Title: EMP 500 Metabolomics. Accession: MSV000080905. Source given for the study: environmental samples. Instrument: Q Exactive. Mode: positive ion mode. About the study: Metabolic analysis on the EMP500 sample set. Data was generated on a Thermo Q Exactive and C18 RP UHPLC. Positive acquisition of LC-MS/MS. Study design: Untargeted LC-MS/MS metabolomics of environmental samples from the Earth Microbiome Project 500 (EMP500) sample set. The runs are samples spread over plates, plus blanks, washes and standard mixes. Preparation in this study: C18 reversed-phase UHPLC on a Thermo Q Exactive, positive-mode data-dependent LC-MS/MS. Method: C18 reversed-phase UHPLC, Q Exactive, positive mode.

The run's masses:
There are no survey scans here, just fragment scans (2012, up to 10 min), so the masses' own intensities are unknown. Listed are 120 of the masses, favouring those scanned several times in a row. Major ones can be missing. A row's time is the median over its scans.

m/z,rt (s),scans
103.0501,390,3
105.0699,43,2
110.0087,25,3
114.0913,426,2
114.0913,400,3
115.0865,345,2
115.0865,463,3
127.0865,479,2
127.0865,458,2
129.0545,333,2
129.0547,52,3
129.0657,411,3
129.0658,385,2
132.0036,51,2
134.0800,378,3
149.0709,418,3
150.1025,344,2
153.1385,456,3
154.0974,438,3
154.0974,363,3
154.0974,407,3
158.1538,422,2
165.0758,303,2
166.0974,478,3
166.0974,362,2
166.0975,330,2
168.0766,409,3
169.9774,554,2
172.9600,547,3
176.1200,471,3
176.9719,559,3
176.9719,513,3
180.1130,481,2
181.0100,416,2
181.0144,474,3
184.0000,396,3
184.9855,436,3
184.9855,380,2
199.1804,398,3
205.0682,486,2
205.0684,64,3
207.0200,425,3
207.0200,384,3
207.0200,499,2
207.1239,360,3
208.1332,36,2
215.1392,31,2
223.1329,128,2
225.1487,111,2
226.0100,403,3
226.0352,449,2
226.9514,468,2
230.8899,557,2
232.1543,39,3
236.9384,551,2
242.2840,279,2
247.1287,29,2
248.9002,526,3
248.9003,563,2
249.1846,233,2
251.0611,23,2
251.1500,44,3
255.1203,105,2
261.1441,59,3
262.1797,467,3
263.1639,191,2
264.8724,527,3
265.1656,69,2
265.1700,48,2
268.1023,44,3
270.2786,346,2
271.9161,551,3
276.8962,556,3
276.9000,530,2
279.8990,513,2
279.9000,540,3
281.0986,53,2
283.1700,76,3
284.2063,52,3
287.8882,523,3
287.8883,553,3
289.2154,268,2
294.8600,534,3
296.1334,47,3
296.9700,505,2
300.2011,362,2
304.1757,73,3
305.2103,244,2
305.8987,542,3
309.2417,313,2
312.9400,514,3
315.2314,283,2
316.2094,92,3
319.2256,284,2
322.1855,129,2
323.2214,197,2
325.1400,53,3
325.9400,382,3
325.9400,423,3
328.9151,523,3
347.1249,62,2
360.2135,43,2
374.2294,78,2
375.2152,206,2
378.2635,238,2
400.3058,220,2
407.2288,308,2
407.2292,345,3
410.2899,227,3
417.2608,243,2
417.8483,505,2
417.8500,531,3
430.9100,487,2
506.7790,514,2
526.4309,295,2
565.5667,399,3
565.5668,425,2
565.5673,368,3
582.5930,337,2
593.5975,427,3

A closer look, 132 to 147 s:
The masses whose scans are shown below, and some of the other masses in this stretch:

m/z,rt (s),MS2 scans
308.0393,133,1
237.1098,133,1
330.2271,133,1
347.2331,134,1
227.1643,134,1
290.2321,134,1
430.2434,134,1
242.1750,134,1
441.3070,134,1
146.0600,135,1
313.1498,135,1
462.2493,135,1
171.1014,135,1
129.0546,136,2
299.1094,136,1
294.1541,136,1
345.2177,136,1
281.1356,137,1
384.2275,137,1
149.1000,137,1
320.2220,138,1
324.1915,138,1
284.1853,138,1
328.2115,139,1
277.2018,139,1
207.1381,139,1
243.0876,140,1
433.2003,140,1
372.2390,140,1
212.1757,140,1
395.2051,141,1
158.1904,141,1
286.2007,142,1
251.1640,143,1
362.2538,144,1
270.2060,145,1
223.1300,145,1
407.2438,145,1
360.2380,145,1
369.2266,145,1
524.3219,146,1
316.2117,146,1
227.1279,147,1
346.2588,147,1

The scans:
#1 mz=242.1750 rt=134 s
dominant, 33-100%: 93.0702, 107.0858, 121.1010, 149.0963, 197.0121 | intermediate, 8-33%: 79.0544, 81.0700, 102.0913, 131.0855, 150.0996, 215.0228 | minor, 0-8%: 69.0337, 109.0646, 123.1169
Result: Composition C13H24NO3+; not identified further. (p = 0.99).
Peak formulas, by exact mass: 69.0337 C4H5O+ (loss of C9H19NO2); 79.0544 C6H7+ (loss of C7H17NO3); 81.0700 C6H9+ (loss of C7H15NO3); 93.0702 C7H9+ (loss of C6H15NO3); 107.0858 C8H11+ (loss of C5H13NO3); 109.0646 C7H9O+ (loss of C6H15NO2); 121.1010 C9H13+ (loss of C4H11NO3); 123.1169 C9H15+ (loss of C4H9NO3); 131.0855 C10H11+; 149.0963 C10H13O+

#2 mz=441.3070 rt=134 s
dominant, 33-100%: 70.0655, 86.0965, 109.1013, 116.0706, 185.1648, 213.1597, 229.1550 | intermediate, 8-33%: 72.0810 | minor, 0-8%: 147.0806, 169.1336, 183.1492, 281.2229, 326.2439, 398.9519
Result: Ion C22H41N4O5+, likely [M+H]+ of C22H40N4O5; structure open. (p = 0.96).
Peak formulas, by exact mass: 70.0655 C4H8N+; 72.0810 C4H10N+; 86.0965 C5H12N+; 109.1013 C8H13+; 116.0706 C5H10NO2+; 147.0806 C10H11O+; 169.1336 C9H17N2O+; 183.1492 C10H19N2O+; 185.1648 C10H21N2O+; 213.1597 C11H21N2O2+; 229.1550 C11H21N2O3+; 281.2229 C16H29N2O2+ (loss of C6H12N2O3); 326.2439 C17H32N3O3+ (loss of C5H9NO2)

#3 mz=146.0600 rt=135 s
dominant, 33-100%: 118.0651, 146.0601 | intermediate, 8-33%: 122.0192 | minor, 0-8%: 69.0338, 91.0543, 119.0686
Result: Composition C9H8NO+; not identified further. (p = 1.00). Class: Indoles and derivatives.
Peak formulas, by exact mass: 69.0338 C4H5O+ (loss of C5H3N); 91.0543 C7H7+ (loss of C2HNO); 118.0651 C8H8N+ (loss of CO); 146.0601 C9H8NO+ precursor

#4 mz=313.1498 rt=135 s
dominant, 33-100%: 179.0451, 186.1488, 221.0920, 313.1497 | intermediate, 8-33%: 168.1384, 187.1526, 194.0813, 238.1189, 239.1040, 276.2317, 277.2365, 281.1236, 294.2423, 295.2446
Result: Formula candidates: C13H21N4O5+, score 0.10. Neutral losses: CH4O to 281.1236, C2H5NO2 to 238.1189.

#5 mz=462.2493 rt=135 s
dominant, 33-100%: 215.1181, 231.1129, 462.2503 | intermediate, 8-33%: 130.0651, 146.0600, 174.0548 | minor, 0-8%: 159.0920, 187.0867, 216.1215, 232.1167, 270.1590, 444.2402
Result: Ion C26H32N5O3+, likely [M+H]+ of C26H31N5O3; structure open. (p = 0.94). Class: Indoles and derivatives.
Peak formulas, by exact mass: 130.0651 C9H8N+; 146.0600 C9H8NO+; 174.0548 C10H8NO2+; 187.0867 C11H11N2O+; 215.1181 C13H15N2O+; 231.1129 C13H15N2O2+; 270.1590 C16H20N3O+ (loss of C10H12N2O2); 444.2402 C26H30N5O2+ (loss of H2O); 462.2503 C26H32N5O3+ precursor
Possible structures for C26H31N5O3 [M+H]+ (probability): O=C(Cc1c[nH]c2ccccc12)NCCCNCCCNC(=O)Cc1c[nH]c2ccc(O)cc12 (in silico) 0.11; O=C(Cc1c[nH]c2ccccc12)NCCCNCCCNC(=O)Cc1c[nH]c2cccc(O)c12 (in silico) 0.04; something else 0.85

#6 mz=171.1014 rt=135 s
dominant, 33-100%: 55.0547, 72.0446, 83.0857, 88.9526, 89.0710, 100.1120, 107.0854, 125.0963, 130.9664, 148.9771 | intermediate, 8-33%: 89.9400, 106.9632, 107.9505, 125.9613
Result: Composition C9H15O3+; not identified further. A better scan would help confirm this. Much of the strong signal is not assigned to this ion.

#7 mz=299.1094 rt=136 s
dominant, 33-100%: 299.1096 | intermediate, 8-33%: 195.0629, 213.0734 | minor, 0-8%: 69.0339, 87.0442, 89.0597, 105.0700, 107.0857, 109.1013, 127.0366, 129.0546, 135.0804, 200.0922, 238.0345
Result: Tentatively 3R-[3R-(3R-Hydroxybutyryloxy)-butyryloxy)buteric acid, CC(O)CC(=O)OC(C)CC(=O)OC(C)CC(=O)O (C12H20O7, [M+Na]+). (p = 0.65).
Peak formulas, by exact mass: 69.0339 C4H5O+; 87.0442 C4H7O2+; 89.0597 C4H9O2+; 105.0700 C8H9+; 107.0857 C8H11+ (loss of C4H9NaO7); 109.1013 C8H13+ (loss of C4H7NaO7); 127.0366 C4H8NaO3+ (loss of C8H12O4); 129.0546 C6H9O3+ (loss of C6H11NaO4); 135.0804 C9H11O+; 195.0629 C8H12NaO4+ (loss of C4H8O3); 213.0734 C8H14NaO5+ (loss of C4H6O2); 299.1096 C12H20NaO7+ precursor
Possible structures for C12H20O7 [M+Na]+ (probability): 3R-[3R-(3R-Hydroxybutyryloxy)-butyryloxy)buteric acid, CC(O)CC(=O)OC(C)CC(=O)OC(C)CC(=O)O 0.65; something else 0.35

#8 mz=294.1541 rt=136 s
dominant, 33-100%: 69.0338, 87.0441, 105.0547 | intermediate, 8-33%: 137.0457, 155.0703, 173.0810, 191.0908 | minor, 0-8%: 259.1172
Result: Comes out with scan 7, and the two masses fit one molecule, C12H20O7, as [M+Na]+ there and [M+NH4]+ here. Likely 3R-[3R-(3R-Hydroxybutyryloxy)-butyryloxy)buteric acid, CC(O)CC(=O)OC(C)CC(=O)OC(C)CC(=O)O (C12H20O7, [M+NH4]+). (p = 0.70).
Peak formulas, by exact mass: 69.0338 C4H5O+; 87.0441 C4H7O2+; 105.0547 C4H9O3+ (loss of C8H15NO4); 155.0703 C8H11O3+; 173.0810 C8H13O4+ (loss of C4H11NO3); 191.0908 C8H15O5+ (loss of C4H9NO2); 259.1172 C12H19O6+ (loss of H2O + NH3)
Possible structures for C12H20O7 [M+NH4]+ (probability): 3R-[3R-(3R-Hydroxybutyryloxy)-butyryloxy)buteric acid, CC(O)CC(=O)OC(C)CC(=O)OC(C)CC(=O)O 0.70; 2-[3-(4-hydroxybutanoyloxy)butanoyloxy]butanoic acid, CCC(OC(=O)CC(C)OC(=O)CCCO)C(=O)O 0.04; something else 0.26

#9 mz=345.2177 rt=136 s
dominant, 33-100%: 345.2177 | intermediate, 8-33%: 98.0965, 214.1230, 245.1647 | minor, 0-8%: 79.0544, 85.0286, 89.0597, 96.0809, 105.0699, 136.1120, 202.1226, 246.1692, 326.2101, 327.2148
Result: Tentative composition C20H29N2O3+. A better scan would help confirm this. (p = 0.76).
Peak formulas, by exact mass: 79.0544 C6H7+; 85.0286 C4H5O2+; 96.0809 C6H10N+; 98.0965 C6H12N+; 105.0699 C8H9+; 136.1120 C9H14N+; 202.1226 C13H16NO+ (loss of C7H13NO2); 214.1230 C14H16NO+ (loss of C6H13NO2); 245.1647 C15H21N2O+ (loss of C5H8O2); 345.2177 C20H29N2O3+ precursor

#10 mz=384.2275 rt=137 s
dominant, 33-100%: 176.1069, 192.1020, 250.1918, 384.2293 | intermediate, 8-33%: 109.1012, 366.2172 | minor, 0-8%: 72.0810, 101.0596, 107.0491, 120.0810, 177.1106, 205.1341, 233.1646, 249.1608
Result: Ion C22H30N3O3+, likely [M+H]+ of C22H29N3O3; structure open. (p = 0.96). Class: Benzene and substituted derivatives.
Peak formulas, by exact mass: 107.0491 C7H7O+; 109.1012 C8H13+; 120.0810 C8H10N+; 176.1069 C11H14NO+; 192.1020 C11H14NO2+ (loss of C11H16N2O); 205.1341 C12H17N2O+ (loss of C10H13NO2); 233.1646 C14H21N2O+ (loss of C8H9NO2); 250.1918 C14H24N3O+ (loss of C8H6O2); 366.2172 C22H28N3O2+ (loss of H2O); 384.2293 C22H30N3O3+ precursor

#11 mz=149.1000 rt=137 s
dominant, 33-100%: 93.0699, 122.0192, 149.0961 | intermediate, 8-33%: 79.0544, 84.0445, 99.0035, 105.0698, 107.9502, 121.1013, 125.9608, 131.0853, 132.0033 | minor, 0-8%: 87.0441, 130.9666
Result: Tentative composition C7H17OS+. A better scan would help confirm this. Much of the strong signal is not assigned to this ion.

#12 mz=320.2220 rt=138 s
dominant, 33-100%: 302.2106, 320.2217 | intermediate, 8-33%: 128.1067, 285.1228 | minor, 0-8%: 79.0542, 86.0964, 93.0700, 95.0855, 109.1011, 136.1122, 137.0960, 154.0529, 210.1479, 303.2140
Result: Ion C19H30NO3+, likely [M+H]+ of C19H29NO3; structure open. (p = 0.85).
Peak formulas, by exact mass: 95.0855 C7H11+; 128.1067 C7H14NO+ (loss of C12H16O2); 302.2106 C19H28NO2+ (loss of H2O); 320.2217 C19H30NO3+ precursor
Possible structures for C19H29NO3 [M+H]+ (probability): Dihydrotetrabenazine, COc1cc2c(cc1OC)C1CC(O)C(CC(C)C)CN1CC2 0.17; something else 0.83

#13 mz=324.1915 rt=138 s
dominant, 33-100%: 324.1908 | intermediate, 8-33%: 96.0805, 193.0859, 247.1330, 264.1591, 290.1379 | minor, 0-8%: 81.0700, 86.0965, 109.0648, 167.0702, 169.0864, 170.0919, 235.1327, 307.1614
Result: Tentative composition C16H26N3O4+. The call may need more than this one scan. (p = 0.63).
Peak formulas, by exact mass: 81.0700 C6H9+; 86.0965 C5H12N+; 96.0805 C6H10N+; 109.0648 C7H9O+; 167.0702 C9H11O3+ (loss of C7H15N3O); 169.0864 C9H13O3+ (loss of C7H13N3O); 170.0919 C7H12N3O2+ (loss of C9H14O2); 193.0859 C11H13O3+ (loss of C5H13N3O); 235.1327 C14H19O3+ (loss of C2H7N3O); 247.1330 C15H19O3+ (loss of CH7N3O); 264.1591 C15H22NO3+ (loss of CH4N2O); 324.1908 C16H26N3O4+ precursor

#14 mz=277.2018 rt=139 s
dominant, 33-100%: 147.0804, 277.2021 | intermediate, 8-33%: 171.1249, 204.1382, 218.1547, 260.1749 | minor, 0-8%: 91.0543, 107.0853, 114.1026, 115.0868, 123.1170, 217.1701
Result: Formula candidates: C15H25N4O+, score 0.88; C14H29O5+, score 0.12. The first would be C15H24N4O as [M+H]+. Assuming C15H25N4O+: assigned product ions: 260.1749 C15H22N3O+, 218.1547 C14H20NO+, 217.1701 C14H21N2+, 204.1382 C13H18NO+, 171.1249 C7H15N4O+, 147.0804 C10H11O+, 115.0868 C5H11N2O+, 114.1026 C5H12N3+. Neutral losses: NH3 to 260.1749.

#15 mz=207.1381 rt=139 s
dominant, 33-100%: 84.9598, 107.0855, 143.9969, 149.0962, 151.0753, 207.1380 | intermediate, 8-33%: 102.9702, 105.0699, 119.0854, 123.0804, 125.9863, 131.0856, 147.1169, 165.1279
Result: Composition C13H19O2+; not identified further. (p = 1.00).
Peak formulas, by exact mass: 105.0699 C8H9+ (loss of C5H10O2); 107.0855 C8H11+ (loss of C5H8O2); 119.0854 C9H11+ (loss of C4H8O2); 123.0804 C8H11O+ (loss of C5H8O); 131.0856 C10H11+ (loss of C3H8O2); 147.1169 C11H15+ (loss of C2H4O2); 149.0962 C10H13O+ (loss of C3H6O); 151.0753 C9H11O2+ (loss of C4H8); 165.1279 C11H17O+ (loss of C2H2O); 207.1380 C13H19O2+ precursor

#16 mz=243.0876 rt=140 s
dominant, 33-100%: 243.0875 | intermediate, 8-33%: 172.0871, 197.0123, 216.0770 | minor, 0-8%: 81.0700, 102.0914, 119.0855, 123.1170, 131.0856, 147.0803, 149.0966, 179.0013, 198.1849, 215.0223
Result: Tentatively lumichrome, Cc1cc2nc3[nH]c(=O)[nH]c(=O)c3nc2cc1C (C12H10N4O2, [M+H]+).

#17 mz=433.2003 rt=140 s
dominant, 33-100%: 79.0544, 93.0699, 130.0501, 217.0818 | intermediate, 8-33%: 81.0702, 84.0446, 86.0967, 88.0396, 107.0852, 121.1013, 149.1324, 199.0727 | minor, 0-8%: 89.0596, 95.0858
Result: Formula candidates: C19H33N2O7S+, score 0.11. Low-mass fragments fit 149.1324 C11H17+, 130.0501 C5H8NO3+, 121.1013 C9H13+, 107.0852 C8H11+, 95.0858 C7H11+, 93.0699 C7H9+, 89.0596 C4H9O2+, 88.0396 C3H6NO2+, 86.0967 C5H12N+, 84.0446 C4H6NO+, 81.0702 C6H9+, 79.0544 C6H7+.

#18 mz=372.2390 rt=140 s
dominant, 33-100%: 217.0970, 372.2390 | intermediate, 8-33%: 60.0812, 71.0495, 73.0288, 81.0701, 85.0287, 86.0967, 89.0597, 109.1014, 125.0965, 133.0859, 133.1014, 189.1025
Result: Lipid: CAR 12:2;O2 (C19H33NO6, [M+H]+). Only the carbons, unsaturation and extra oxygens of the chain are known.
Peak formulas, by exact mass: 60.0812 C3H10N+; 71.0495 C4H7O+; 73.0288 C3H5O2+; 81.0701 C6H9+; 85.0287 C4H5O2+; 86.0967 C5H12N+; 89.0597 C4H9O2+; 109.1014 C8H13+; 125.0965 C8H13O+; 133.0859 C6H13O3+; 133.1014 C10H13+; 372.2390 C19H34NO6+ precursor

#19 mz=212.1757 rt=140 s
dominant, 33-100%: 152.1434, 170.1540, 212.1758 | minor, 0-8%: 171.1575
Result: Ion C11H22N3O+, likely [M+H]+ of C11H21N3O; structure open. (p = 0.81).
Peak formulas, by exact mass: 152.1434 C10H18N+ (loss of CH4N2O); 170.1540 C10H20NO+ (loss of CH2N2); 212.1758 C11H22N3O+ precursor

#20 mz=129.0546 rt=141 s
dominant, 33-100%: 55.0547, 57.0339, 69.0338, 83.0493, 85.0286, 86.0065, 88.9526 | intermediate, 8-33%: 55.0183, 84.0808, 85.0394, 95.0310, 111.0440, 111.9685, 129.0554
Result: Neutral losses: H2O to 111.0440, CH2O2 to 83.0493, C2H4O2 to 69.0338, C2H2O3 to 55.0547. Low-mass fragments fit 85.0394 C3H5N2O+, 85.0286 C4H5O2+, 83.0493 C5H7O+, 69.0338 C4H5O+, 57.0339 C3H5O+, 55.0547 C4H7+, 55.0183 C3H3O+.

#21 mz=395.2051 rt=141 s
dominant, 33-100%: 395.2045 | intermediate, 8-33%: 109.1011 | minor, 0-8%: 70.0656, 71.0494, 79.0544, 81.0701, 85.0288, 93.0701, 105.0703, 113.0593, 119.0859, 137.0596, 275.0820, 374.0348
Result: Low-mass fragments fit 119.0859 C9H11+, 109.1011 C8H13+, 105.0703 C8H9+, 93.0701 C7H9+, 85.0288 C4H5O2+, 81.0701 C6H9+, 79.0544 C6H7+, 71.0494 C4H7O+, 70.0656 C4H8N+.

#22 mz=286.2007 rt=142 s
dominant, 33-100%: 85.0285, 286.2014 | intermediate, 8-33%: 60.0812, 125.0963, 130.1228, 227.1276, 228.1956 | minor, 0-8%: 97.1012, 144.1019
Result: acylcarnitine; CAR 8:1; C15H27NO4; [M+H]+. The chain is known only by its carbons and double bonds.
Peak formulas, by exact mass: 60.0812 C3H10N+; 85.0285 C4H5O2+; 97.1012 C7H13+ (loss of C8H15NO4); 125.0963 C8H13O+ (loss of C7H15NO3); 130.1228 C7H16NO+ (loss of C8H12O3); 144.1019 C7H14NO2+ (loss of C8H14O2); 227.1276 C12H19O4+ (loss of C3H9N); 228.1956 C13H26NO2+ (loss of C2H2O2); 286.2014 C15H28NO4+ precursor

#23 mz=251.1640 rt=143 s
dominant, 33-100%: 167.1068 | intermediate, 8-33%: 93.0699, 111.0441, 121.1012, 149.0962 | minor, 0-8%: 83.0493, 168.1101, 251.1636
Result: Ion C15H23O3+, likely [M+H]+ of C15H22O3; structure open. (p = 0.83).
Peak formulas, by exact mass: 83.0493 C5H7O+ (loss of C10H16O2); 93.0699 C7H9+ (loss of C8H14O3); 111.0441 C6H7O2+ (loss of C9H16O); 121.1012 C9H13+ (loss of C6H10O3); 149.0962 C10H13O+ (loss of C5H10O2); 167.1068 C10H15O2+ (loss of C5H8O); 251.1636 C15H23O3+ precursor

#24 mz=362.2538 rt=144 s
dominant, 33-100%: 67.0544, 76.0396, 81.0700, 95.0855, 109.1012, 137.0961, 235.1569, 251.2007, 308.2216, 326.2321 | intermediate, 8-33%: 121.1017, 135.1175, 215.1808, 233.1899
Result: Ion C18H36NO6+, likely [M+H]+ of C18H35NO6; structure open. (p = 0.96). Class: Carboxylic acids and derivatives.
Peak formulas, by exact mass: 67.0544 C5H7+; 76.0396 C2H6NO2+; 81.0700 C6H9+; 95.0855 C7H11+; 109.1012 C8H13+; 121.1017 C9H13+; 135.1175 C10H15+; 137.0961 C9H13O+; 215.1808 C16H23+; 233.1899 C16H25O+; 251.2007 C16H27O2+; 308.2216 C18H30NO3+ (loss of 3 H2O); 326.2321 C18H32NO4+ (loss of 2 H2O)
Possible structures for C18H35NO6 [M+H]+ (probability): O=C(O)CNC(=O)CCCCCCCC(O)C(O)CCCCCCO (in silico) 0.16; something else 0.84

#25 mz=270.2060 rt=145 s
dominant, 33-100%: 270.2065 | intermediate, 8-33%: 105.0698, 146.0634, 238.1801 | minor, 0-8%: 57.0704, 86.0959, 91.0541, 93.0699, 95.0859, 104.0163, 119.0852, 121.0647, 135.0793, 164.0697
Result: Tentative composition C15H28NO3+. (p = 0.79).
Peak formulas, by exact mass: 57.0704 C4H9+; 86.0959 C5H12N+ (loss of C10H16O3); 91.0541 C7H7+; 93.0699 C7H9+ (loss of C8H19NO3); 95.0859 C7H11+ (loss of C8H17NO3); 105.0698 C8H9+; 119.0852 C9H11+; 121.0647 C8H9O+; 238.1801 C14H24NO2+ (loss of CH4O); 270.2065 C15H28NO3+ precursor
Possible structures for C15H27NO3 [M+H]+ (probability): COCC(CCCN)=C1CCOC2(CCOCC2)C1 0.11; methyl 11-(prop-2-enoylamino)undecanoate, C=CC(=O)NCCCCCCCCCCC(=O)OC 0.04; something else 0.85

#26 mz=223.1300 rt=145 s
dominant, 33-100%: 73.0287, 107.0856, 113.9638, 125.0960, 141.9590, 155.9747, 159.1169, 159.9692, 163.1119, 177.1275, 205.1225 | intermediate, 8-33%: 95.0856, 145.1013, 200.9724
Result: Low-mass fragments fit 95.0856 C7H11+, 73.0287 C3H5O2+.

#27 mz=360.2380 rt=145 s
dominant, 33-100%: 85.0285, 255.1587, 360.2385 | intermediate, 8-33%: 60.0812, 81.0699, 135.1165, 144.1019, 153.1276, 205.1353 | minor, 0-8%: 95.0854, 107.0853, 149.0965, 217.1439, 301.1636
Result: Lipid: CAR 11:1;O2 (C18H33NO6, [M+H]+).
Peak formulas, by exact mass: 60.0812 C3H10N+; 81.0699 C6H9+; 85.0285 C4H5O2+; 95.0854 C7H11+; 107.0853 C8H11+; 135.1165 C10H15+; 144.1019 C7H14NO2+; 149.0965 C10H13O+; 153.1276 C10H17O+; 217.1439 C11H21O4+ (loss of C7H13NO2); 255.1587 C14H23O4+ (loss of C4H11NO2); 301.1636 C15H25O6+ (loss of C3H9N); 360.2385 C18H34NO6+ precursor

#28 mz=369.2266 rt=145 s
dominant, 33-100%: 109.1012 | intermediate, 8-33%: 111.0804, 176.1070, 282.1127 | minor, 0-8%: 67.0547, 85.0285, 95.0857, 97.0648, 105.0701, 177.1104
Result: Tentative composition C20H33O6+. Another ion of the same compound would help confirm this. (p = 0.89).
Peak formulas, by exact mass: 67.0547 C5H7+; 85.0285 C4H5O2+; 95.0857 C7H11+; 97.0648 C6H9O+; 105.0701 C8H9+; 109.1012 C8H13+; 111.0804 C7H11O+

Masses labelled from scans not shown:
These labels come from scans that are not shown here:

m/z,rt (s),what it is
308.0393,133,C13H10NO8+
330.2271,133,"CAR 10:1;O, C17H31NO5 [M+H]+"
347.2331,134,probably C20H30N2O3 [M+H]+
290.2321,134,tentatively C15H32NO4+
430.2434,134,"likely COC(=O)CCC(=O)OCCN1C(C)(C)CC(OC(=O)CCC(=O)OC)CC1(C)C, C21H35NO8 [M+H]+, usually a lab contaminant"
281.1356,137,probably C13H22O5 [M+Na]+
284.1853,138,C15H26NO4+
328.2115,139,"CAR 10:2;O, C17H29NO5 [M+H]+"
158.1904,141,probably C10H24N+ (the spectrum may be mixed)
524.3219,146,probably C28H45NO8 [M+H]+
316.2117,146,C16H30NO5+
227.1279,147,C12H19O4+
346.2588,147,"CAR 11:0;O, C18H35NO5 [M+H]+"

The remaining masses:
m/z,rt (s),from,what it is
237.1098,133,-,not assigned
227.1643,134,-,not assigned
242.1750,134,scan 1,C13H24NO3+
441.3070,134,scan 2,probably C22H40N4O5 [M+H]+
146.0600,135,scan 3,C9H8NO+
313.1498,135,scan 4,not assigned
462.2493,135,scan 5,probably C26H31N5O3 [M+H]+
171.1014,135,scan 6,probably C9H15O3+ (the spectrum may be mixed)
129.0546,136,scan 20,not assigned
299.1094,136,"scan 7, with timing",probably [M+Na]+ of the molecule that gives 294.1541 (C12H20O7)
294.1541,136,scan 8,"likely 3R-[3R-(3R-Hydroxybutyryloxy)-butyryloxy)buteric acid, C12H20O7 [M+NH4]+"
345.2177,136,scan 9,tentatively C20H29N2O3+
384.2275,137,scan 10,probably C22H29N3O3 [M+H]+
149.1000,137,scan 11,tentatively C7H17OS+ (the spectrum may be mixed)
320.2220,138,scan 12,probably C19H29NO3 [M+H]+
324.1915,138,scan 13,tentatively C16H26N3O4+
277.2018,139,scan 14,not assigned
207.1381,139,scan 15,C13H19O2+
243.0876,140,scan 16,"tentatively lumichrome, C12H10N4O2 [M+H]+"
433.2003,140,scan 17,not assigned
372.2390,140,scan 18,"CAR 12:2;O2, C19H33NO6 [M+H]+"
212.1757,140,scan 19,probably C11H21N3O [M+H]+
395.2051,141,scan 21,not assigned
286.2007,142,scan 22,"CAR 8:1, C15H27NO4 [M+H]+"
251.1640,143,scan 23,probably C15H22O3 [M+H]+
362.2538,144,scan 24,probably C18H35NO6 [M+H]+
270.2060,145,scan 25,tentatively C15H28NO3+
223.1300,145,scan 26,not assigned
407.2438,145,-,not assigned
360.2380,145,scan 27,"CAR 11:1;O2, C18H33NO6 [M+H]+"
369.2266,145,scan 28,tentatively C20H33O6+

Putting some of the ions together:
- At 136 s, 2 masses probably come from one molecule, likely 3R-[3R-(3R-Hydroxybutyryloxy)-butyryloxy)buteric acid (C12H20O7): 294.1541 [M+NH4]+ and 299.1094 [M+Na]+.